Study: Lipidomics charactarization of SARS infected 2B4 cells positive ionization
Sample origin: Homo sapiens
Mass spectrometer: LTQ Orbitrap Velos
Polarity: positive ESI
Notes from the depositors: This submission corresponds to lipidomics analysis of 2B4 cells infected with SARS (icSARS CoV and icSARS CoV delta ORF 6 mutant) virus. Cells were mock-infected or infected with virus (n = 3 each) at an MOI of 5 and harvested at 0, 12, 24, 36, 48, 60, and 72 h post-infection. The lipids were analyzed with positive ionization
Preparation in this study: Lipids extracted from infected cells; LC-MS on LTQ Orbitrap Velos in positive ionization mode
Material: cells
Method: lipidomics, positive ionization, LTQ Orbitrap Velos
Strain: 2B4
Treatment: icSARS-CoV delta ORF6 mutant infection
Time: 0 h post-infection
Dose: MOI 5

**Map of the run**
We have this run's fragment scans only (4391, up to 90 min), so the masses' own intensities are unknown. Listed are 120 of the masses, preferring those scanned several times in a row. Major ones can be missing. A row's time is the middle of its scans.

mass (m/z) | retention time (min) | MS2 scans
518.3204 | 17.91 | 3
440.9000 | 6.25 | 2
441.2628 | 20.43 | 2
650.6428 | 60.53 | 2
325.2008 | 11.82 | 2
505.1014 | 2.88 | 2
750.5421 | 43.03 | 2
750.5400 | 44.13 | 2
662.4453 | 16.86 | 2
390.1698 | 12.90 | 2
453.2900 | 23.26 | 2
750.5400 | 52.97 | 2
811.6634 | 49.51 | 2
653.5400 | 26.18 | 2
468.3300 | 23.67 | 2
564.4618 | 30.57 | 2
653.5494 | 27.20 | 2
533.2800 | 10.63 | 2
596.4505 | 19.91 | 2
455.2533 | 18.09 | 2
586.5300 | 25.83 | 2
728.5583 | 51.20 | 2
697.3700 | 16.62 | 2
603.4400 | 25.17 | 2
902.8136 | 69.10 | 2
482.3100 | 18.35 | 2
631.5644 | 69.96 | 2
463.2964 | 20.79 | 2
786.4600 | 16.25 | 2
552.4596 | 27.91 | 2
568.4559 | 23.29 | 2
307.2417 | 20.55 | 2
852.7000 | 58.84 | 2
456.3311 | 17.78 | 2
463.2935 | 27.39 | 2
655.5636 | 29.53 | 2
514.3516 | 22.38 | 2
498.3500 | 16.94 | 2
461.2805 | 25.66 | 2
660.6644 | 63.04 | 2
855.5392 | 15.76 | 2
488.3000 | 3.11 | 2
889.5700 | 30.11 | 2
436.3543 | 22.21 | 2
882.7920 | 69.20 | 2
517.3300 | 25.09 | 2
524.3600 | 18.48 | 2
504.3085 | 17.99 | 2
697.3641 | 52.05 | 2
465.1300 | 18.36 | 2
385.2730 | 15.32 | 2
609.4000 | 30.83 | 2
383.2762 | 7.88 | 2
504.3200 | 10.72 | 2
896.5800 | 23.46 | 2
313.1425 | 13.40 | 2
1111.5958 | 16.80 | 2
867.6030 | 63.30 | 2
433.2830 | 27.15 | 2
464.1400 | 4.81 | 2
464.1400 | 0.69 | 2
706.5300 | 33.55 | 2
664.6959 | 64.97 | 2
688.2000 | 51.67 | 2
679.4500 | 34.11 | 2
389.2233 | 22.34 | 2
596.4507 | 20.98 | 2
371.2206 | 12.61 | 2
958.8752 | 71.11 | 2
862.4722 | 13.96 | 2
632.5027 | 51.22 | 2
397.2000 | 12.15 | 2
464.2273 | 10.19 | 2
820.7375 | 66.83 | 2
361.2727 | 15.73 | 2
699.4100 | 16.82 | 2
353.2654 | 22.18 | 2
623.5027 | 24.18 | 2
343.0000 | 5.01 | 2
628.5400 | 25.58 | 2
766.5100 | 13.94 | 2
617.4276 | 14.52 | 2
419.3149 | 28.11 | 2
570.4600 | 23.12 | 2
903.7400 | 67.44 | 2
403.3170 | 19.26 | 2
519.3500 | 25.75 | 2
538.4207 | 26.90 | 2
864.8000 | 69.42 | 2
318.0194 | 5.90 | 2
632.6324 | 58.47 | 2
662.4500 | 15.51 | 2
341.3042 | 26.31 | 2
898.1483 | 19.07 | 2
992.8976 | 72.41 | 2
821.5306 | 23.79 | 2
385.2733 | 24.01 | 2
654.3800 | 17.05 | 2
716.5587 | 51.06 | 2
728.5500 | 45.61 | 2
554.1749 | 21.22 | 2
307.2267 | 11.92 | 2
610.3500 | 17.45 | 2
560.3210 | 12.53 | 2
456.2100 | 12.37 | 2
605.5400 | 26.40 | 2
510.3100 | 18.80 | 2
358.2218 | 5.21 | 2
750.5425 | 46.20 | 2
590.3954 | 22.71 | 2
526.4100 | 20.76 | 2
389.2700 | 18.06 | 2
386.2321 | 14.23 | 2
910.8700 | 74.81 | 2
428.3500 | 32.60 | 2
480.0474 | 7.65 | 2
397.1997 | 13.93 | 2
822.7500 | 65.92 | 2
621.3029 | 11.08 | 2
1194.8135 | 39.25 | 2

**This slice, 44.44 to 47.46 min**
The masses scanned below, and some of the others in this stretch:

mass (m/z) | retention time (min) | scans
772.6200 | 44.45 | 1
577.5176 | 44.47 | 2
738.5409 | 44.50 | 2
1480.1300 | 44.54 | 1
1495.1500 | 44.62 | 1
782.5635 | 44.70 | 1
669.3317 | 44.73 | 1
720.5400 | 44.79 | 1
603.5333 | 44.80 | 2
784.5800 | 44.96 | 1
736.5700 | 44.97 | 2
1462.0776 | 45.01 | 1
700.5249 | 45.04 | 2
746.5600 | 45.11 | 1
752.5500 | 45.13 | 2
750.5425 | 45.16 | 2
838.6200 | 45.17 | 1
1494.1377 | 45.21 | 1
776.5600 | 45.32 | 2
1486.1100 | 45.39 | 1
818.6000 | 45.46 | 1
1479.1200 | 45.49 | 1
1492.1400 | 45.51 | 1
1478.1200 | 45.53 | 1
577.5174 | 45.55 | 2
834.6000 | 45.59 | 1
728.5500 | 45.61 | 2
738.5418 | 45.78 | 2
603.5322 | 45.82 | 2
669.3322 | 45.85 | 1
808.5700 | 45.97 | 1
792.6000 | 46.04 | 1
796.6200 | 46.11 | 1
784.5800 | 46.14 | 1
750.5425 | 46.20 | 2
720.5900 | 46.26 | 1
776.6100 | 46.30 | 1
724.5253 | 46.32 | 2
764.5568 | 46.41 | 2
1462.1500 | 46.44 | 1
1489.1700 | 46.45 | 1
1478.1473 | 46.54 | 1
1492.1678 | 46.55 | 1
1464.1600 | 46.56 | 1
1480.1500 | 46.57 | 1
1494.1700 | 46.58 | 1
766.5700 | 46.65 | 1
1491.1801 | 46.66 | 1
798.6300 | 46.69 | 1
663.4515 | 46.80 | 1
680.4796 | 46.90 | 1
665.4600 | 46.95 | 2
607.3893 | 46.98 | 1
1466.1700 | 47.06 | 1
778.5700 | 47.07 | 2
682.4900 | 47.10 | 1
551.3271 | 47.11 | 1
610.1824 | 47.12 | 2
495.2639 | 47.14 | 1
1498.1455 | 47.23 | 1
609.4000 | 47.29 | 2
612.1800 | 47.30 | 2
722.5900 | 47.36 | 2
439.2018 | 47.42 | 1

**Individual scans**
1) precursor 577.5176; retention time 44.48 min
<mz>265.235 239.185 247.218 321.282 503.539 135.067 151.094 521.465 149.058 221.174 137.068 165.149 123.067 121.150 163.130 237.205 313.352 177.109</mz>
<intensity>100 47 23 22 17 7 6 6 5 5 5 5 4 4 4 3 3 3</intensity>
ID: Ion formula C37H69O4+; adduct and structure open. A better scan would help confirm this. Much of the strong signal is not assigned to this ion.

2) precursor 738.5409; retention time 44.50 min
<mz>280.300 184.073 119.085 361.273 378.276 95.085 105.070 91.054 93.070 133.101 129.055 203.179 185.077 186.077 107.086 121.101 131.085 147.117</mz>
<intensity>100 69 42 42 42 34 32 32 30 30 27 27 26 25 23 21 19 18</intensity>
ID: [M+H]+ of PC O-34:5, C42H76NO7P (rule-based lipid annotation).
Peak formulas, by exact mass:
91.054: C7H7+
93.070: C7H9+
95.085: C7H11+
105.070: C8H9+
107.086: C8H11+
119.085: C9H11+
121.101: C9H13+
129.055: C6H9O3+
131.085: C10H11+
133.101: C10H13+
147.117: C11H15+
184.073: C5H15NO4P+
203.179: C15H23+
280.300: C19H38N+
361.273: C23H37O3+
378.276: C19H41NO4P+

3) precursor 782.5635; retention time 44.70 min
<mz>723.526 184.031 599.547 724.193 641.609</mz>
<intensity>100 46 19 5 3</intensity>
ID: Tentatively the lipid PC 34:1 (C42H82NO8P, [M+Na]+). A better scan would help confirm this. Estimated probability 0.65.
Peak formulas, by exact mass:
723.526: C40H77NaO7P+ (loss of C2H5NO)

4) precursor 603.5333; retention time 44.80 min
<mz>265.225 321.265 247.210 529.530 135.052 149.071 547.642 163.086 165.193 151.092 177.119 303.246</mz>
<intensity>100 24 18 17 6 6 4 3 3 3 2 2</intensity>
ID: Ion formula C39H71O4+; adduct and structure open. A better scan would help confirm this. Much of the strong signal is not assigned to this ion.

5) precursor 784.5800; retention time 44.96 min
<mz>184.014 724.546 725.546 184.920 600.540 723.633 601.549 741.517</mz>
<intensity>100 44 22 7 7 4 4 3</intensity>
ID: Ion formula probably C44H83NO8P+. A better scan would help confirm this.

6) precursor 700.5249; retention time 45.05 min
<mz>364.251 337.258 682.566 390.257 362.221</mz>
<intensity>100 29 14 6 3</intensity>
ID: Ion formula C39H75NO7P+; adduct and structure open. A better scan would help confirm this. Estimated probability 0.97.

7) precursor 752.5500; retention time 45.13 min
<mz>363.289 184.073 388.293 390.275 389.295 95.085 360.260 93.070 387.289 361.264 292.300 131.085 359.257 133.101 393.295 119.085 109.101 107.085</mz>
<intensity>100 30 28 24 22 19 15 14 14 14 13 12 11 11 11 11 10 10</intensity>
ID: Ion formula probably C43H77NO7P+. The selected precursor is its M+2 isotope peak. Estimated probability 0.57.

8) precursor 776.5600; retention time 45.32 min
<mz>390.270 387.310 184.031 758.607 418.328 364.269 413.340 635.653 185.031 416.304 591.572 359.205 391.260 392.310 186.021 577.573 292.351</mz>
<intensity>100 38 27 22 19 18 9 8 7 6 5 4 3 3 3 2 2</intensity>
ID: Ion formula probably C45H79NO7P+.

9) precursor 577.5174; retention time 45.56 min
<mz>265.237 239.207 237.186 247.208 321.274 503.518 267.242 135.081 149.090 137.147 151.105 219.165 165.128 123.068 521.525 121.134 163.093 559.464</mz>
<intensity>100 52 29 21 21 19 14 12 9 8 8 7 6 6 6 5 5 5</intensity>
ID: Ion formula C37H69O4+; adduct and structure open. A better scan would help confirm this.

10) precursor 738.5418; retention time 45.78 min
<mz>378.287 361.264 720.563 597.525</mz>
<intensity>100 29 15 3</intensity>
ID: Ion formula probably C42H77NO7P+. A better scan would help confirm this. Estimated probability 0.70.

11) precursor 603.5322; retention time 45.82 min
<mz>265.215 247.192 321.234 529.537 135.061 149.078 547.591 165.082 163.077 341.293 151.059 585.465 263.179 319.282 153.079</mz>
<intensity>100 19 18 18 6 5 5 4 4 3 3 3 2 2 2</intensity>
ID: Ion formula probably C39H71O4+.
Peak formulas, by exact mass:
265.215: C17H29O2+

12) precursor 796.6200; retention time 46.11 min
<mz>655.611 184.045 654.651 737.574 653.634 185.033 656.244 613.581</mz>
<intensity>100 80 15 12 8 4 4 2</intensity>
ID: Ion formula probably C46H87NO7P+. A better scan would help confirm this.

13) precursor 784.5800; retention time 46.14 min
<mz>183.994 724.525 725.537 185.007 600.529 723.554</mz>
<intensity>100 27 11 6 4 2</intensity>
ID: C44H83NO8P+; most likely C44H82NO8P as [M+H]+. No structure assigned. A better scan would help confirm this. Estimated probability 0.71.
Peak formulas, by exact mass:
724.525: C41H75NO7P+ (loss of C3H8O)
725.537: C41H76NO7P+•

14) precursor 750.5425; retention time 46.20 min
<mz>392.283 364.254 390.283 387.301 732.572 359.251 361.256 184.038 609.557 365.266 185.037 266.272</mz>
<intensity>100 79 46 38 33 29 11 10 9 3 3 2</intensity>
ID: Ion formula probably C43H77NO7P+.

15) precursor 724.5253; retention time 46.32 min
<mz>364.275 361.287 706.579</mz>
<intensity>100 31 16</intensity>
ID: Ion formula probably C41H75NO7P+. A better scan would help confirm this. Estimated probability 0.81.
Peak formulas, by exact mass:
361.287: C20H42O3P+

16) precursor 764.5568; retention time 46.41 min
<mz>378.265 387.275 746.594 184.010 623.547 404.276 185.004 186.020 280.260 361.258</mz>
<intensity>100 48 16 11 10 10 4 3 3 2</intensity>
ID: Ion formula probably C44H79NO7P+. Estimated probability 0.78. Likely class: Glycerophospholipids. A better scan would help confirm this.
Peak formulas, by exact mass:
378.265: C22H36NO4+

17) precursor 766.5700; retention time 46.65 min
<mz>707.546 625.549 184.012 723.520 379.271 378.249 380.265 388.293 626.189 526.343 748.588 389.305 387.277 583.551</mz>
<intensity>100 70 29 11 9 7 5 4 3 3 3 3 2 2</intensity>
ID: Ion formula probably C44H81NO7P+. A better scan would help confirm this. Estimated probability 0.64.
Peak formulas, by exact mass:
723.520: C41H74NO7P+•

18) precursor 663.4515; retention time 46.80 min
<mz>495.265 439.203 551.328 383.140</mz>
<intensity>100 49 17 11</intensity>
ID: [M+H]+ of C42H63O4P; probably Tris(2,4-di-tert-butylphenyl)phosphate, CC(C)(C)c1ccc(OP(=O)(Oc2ccc(C(C)(C)C)cc2C(C)(C)C)Oc2ccc(C(C)(C)C)cc2C(C)(C)C)c(C(C)(C)C)c1 or a near isomer. Estimated probability 0.83. Likely class: Organic phosphoric acids and derivatives.
Possible structures for C42H63O4P [M+H]+ (probability):
Tris(2,4-di-tert-butylphenyl)phosphate, CC(C)(C)c1ccc(OP(=O)(Oc2ccc(C(C)(C)C)cc2C(C)(C)C)Oc2ccc(C(C)(C)C)cc2C(C)(C)C)c(C(C)(C)C)c1, p=0.43
tris(3,5-ditert-butylphenyl) phosphate, CC(C)(C)c1cc(OP(=O)(Oc2cc(C(C)(C)C)cc(C(C)(C)C)c2)Oc2cc(C(C)(C)C)cc(C(C)(C)C)c2)cc(C(C)(C)C)c1, p=0.03
not listed, p=0.54
Peak formulas, by exact mass:
383.140: C22H24O4P+
439.203: C26H32O4P+
495.265: C30H40O4P+
551.328: C34H48O4P+

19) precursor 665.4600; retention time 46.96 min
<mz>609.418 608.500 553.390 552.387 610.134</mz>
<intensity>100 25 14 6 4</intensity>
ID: Ion formula probably C42H64O4P+. The selected precursor is its M+2 isotope peak.

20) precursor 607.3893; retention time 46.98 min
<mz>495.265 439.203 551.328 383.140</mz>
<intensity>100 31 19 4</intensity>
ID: C38H56O4P+; most likely C38H55O4P as [M+H]+. No structure assigned. Estimated probability 0.88.
Possible structures for C38H55O4P [M+H]+ (probability):
CC(C)(C)c1ccc(OP(=O)(Oc2ccc(C(C)(C)C)cc2C(C)(C)C)Oc2ccc(C(C)(C)C)cc2C(C)(C)C)cc1 (in silico), p=0.16
(2-tert-butylphenyl) bis(2,4-ditert-butylphenyl) phosphate, CC(C)(C)c1ccc(OP(=O)(Oc2ccccc2C(C)(C)C)Oc2ccc(C(C)(C)C)cc2C(C)(C)C)c(C(C)(C)C)c1, p=0.04
not listed, p=0.80
Peak formulas, by exact mass:
383.140: C22H24O4P+
439.203: C26H32O4P+
495.265: C30H40O4P+
551.328: C34H48O4P+ (loss of C4H8)

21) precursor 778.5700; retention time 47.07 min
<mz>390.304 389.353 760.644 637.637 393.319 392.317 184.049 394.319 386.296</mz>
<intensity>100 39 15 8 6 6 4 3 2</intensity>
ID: Ion formula C45H81NO7P+; adduct and structure open. A better scan would help confirm this. Estimated probability 0.93.
Peak formulas, by exact mass:
392.317: C24H42NO3+

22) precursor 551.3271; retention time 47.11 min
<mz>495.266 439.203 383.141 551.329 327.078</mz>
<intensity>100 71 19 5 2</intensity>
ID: Tentatively bis(2,4-ditert-butylphenyl) phenyl phosphate, CC(C)(C)c1ccc(OP(=O)(Oc2ccccc2)Oc2ccc(C(C)(C)C)cc2C(C)(C)C)c(C(C)(C)C)c1 or a related isomer (C34H47O4P, [M+H]+). Estimated probability 0.52. Likely class: Organic phosphoric acids and derivatives.
Possible structures for C34H47O4P [M+H]+ (probability):
bis(2,4-ditert-butylphenyl) phenyl phosphate, CC(C)(C)c1ccc(OP(=O)(Oc2ccccc2)Oc2ccc(C(C)(C)C)cc2C(C)(C)C)c(C(C)(C)C)c1, p=0.34
not listed, p=0.66
Peak formulas, by exact mass:
383.141: C22H24O4P+
439.203: C26H32O4P+
495.266: C30H40O4P+ (loss of C4H8)
551.329: C34H48O4P+ precursor

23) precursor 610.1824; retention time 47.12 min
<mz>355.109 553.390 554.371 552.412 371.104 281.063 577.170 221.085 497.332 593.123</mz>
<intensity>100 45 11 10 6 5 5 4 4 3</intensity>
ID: Reads as siloxane background ion. A better scan would help confirm this. Estimated probability 0.93.

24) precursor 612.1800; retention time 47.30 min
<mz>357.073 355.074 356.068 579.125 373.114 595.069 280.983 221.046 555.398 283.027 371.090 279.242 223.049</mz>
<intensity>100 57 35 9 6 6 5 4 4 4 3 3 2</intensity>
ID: Reads as siloxane background ion. A better scan would help confirm this. Estimated probability 0.93.

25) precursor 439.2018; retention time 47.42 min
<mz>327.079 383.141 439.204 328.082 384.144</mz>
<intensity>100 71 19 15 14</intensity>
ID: C26H32O4P+; most likely C26H31O4P as [M+H]+. No structure assigned. Estimated probability 0.78.
Peak formulas, by exact mass:
327.079: C18H16O4P+
383.141: C22H24O4P+ (loss of C4H8)
439.204: C26H32O4P+ precursor

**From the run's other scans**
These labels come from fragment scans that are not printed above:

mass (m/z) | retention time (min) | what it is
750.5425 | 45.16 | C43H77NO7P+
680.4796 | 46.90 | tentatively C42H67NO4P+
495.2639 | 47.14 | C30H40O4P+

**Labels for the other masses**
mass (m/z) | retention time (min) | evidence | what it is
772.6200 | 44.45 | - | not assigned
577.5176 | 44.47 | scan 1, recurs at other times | probably C37H69O4+ (the spectrum may be mixed) (perhaps background, or a peak's tail)
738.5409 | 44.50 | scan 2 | PC O-34:5, C42H76NO7P [M+H]+
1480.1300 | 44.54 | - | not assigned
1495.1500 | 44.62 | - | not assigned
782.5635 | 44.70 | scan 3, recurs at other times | tentatively PC 34:1, C42H82NO8P [M+Na]+ (perhaps background, or a peak's tail)
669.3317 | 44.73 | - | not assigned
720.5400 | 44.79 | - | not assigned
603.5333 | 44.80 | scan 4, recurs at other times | probably C39H71O4+ (the spectrum may be mixed) (perhaps background, or a peak's tail)
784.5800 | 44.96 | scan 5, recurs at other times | tentatively C44H83NO8P+ (perhaps background, or a peak's tail)
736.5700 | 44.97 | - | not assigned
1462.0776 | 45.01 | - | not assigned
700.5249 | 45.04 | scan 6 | probably C39H75NO7P+
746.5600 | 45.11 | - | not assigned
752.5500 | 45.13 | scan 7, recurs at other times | perhaps an isotope peak of C43H77NO7P+ (perhaps background, or a peak's tail)
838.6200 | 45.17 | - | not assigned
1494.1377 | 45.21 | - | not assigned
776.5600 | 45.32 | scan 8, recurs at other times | tentatively C45H79NO7P+ (perhaps background, or a peak's tail)
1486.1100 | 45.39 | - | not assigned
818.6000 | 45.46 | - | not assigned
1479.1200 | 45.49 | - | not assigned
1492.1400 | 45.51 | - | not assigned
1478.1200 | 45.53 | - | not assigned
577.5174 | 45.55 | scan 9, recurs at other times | probably C37H69O4+ (perhaps background, or a peak's tail)
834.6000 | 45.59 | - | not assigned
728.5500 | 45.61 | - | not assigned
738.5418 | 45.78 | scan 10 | tentatively C42H77NO7P+
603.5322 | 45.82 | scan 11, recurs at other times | tentatively C39H71O4+ (perhaps background, or a peak's tail)
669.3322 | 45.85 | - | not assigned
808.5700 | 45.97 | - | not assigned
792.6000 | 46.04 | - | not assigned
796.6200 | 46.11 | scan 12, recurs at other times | tentatively C46H87NO7P+ (perhaps background, or a peak's tail)
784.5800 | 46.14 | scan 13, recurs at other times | probably C44H82NO8P [M+H]+ (perhaps background, or a peak's tail)
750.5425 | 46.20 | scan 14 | tentatively C43H77NO7P+
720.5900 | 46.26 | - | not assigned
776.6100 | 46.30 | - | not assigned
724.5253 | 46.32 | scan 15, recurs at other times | tentatively C41H75NO7P+ (perhaps background, or a peak's tail)
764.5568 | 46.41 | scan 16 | tentatively C44H79NO7P+
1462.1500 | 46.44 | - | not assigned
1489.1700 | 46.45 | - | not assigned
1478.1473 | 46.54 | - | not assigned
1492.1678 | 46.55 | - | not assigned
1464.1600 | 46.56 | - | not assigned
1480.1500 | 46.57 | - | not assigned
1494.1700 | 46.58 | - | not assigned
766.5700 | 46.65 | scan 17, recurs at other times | tentatively C44H81NO7P+ (perhaps background, or a peak's tail)
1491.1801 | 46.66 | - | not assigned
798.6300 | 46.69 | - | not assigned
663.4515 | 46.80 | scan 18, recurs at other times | likely Tris(2,4-di-tert-butylphenyl)phosphate or an isomer, C42H63O4P [M+H]+, usually a lab contaminant (perhaps background, or a peak's tail)
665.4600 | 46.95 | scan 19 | perhaps an isotope peak of C42H64O4P+
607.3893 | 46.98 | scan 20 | probably C38H55O4P [M+H]+
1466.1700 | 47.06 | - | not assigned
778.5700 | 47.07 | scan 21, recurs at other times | probably C45H81NO7P+ (perhaps background, or a peak's tail)
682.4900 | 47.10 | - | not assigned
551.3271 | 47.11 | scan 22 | tentatively bis(2,4-ditert-butylphenyl) phenyl phosphate or an isomer, C34H47O4P [M+H]+, usually a lab contaminant
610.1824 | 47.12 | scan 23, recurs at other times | probably a siloxane background ion (perhaps background, or a peak's tail)
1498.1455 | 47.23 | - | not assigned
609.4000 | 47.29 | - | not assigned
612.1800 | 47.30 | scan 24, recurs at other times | probably a siloxane background ion (perhaps background, or a peak's tail)
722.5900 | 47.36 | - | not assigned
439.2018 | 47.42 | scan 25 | probably C26H31O4P [M+H]+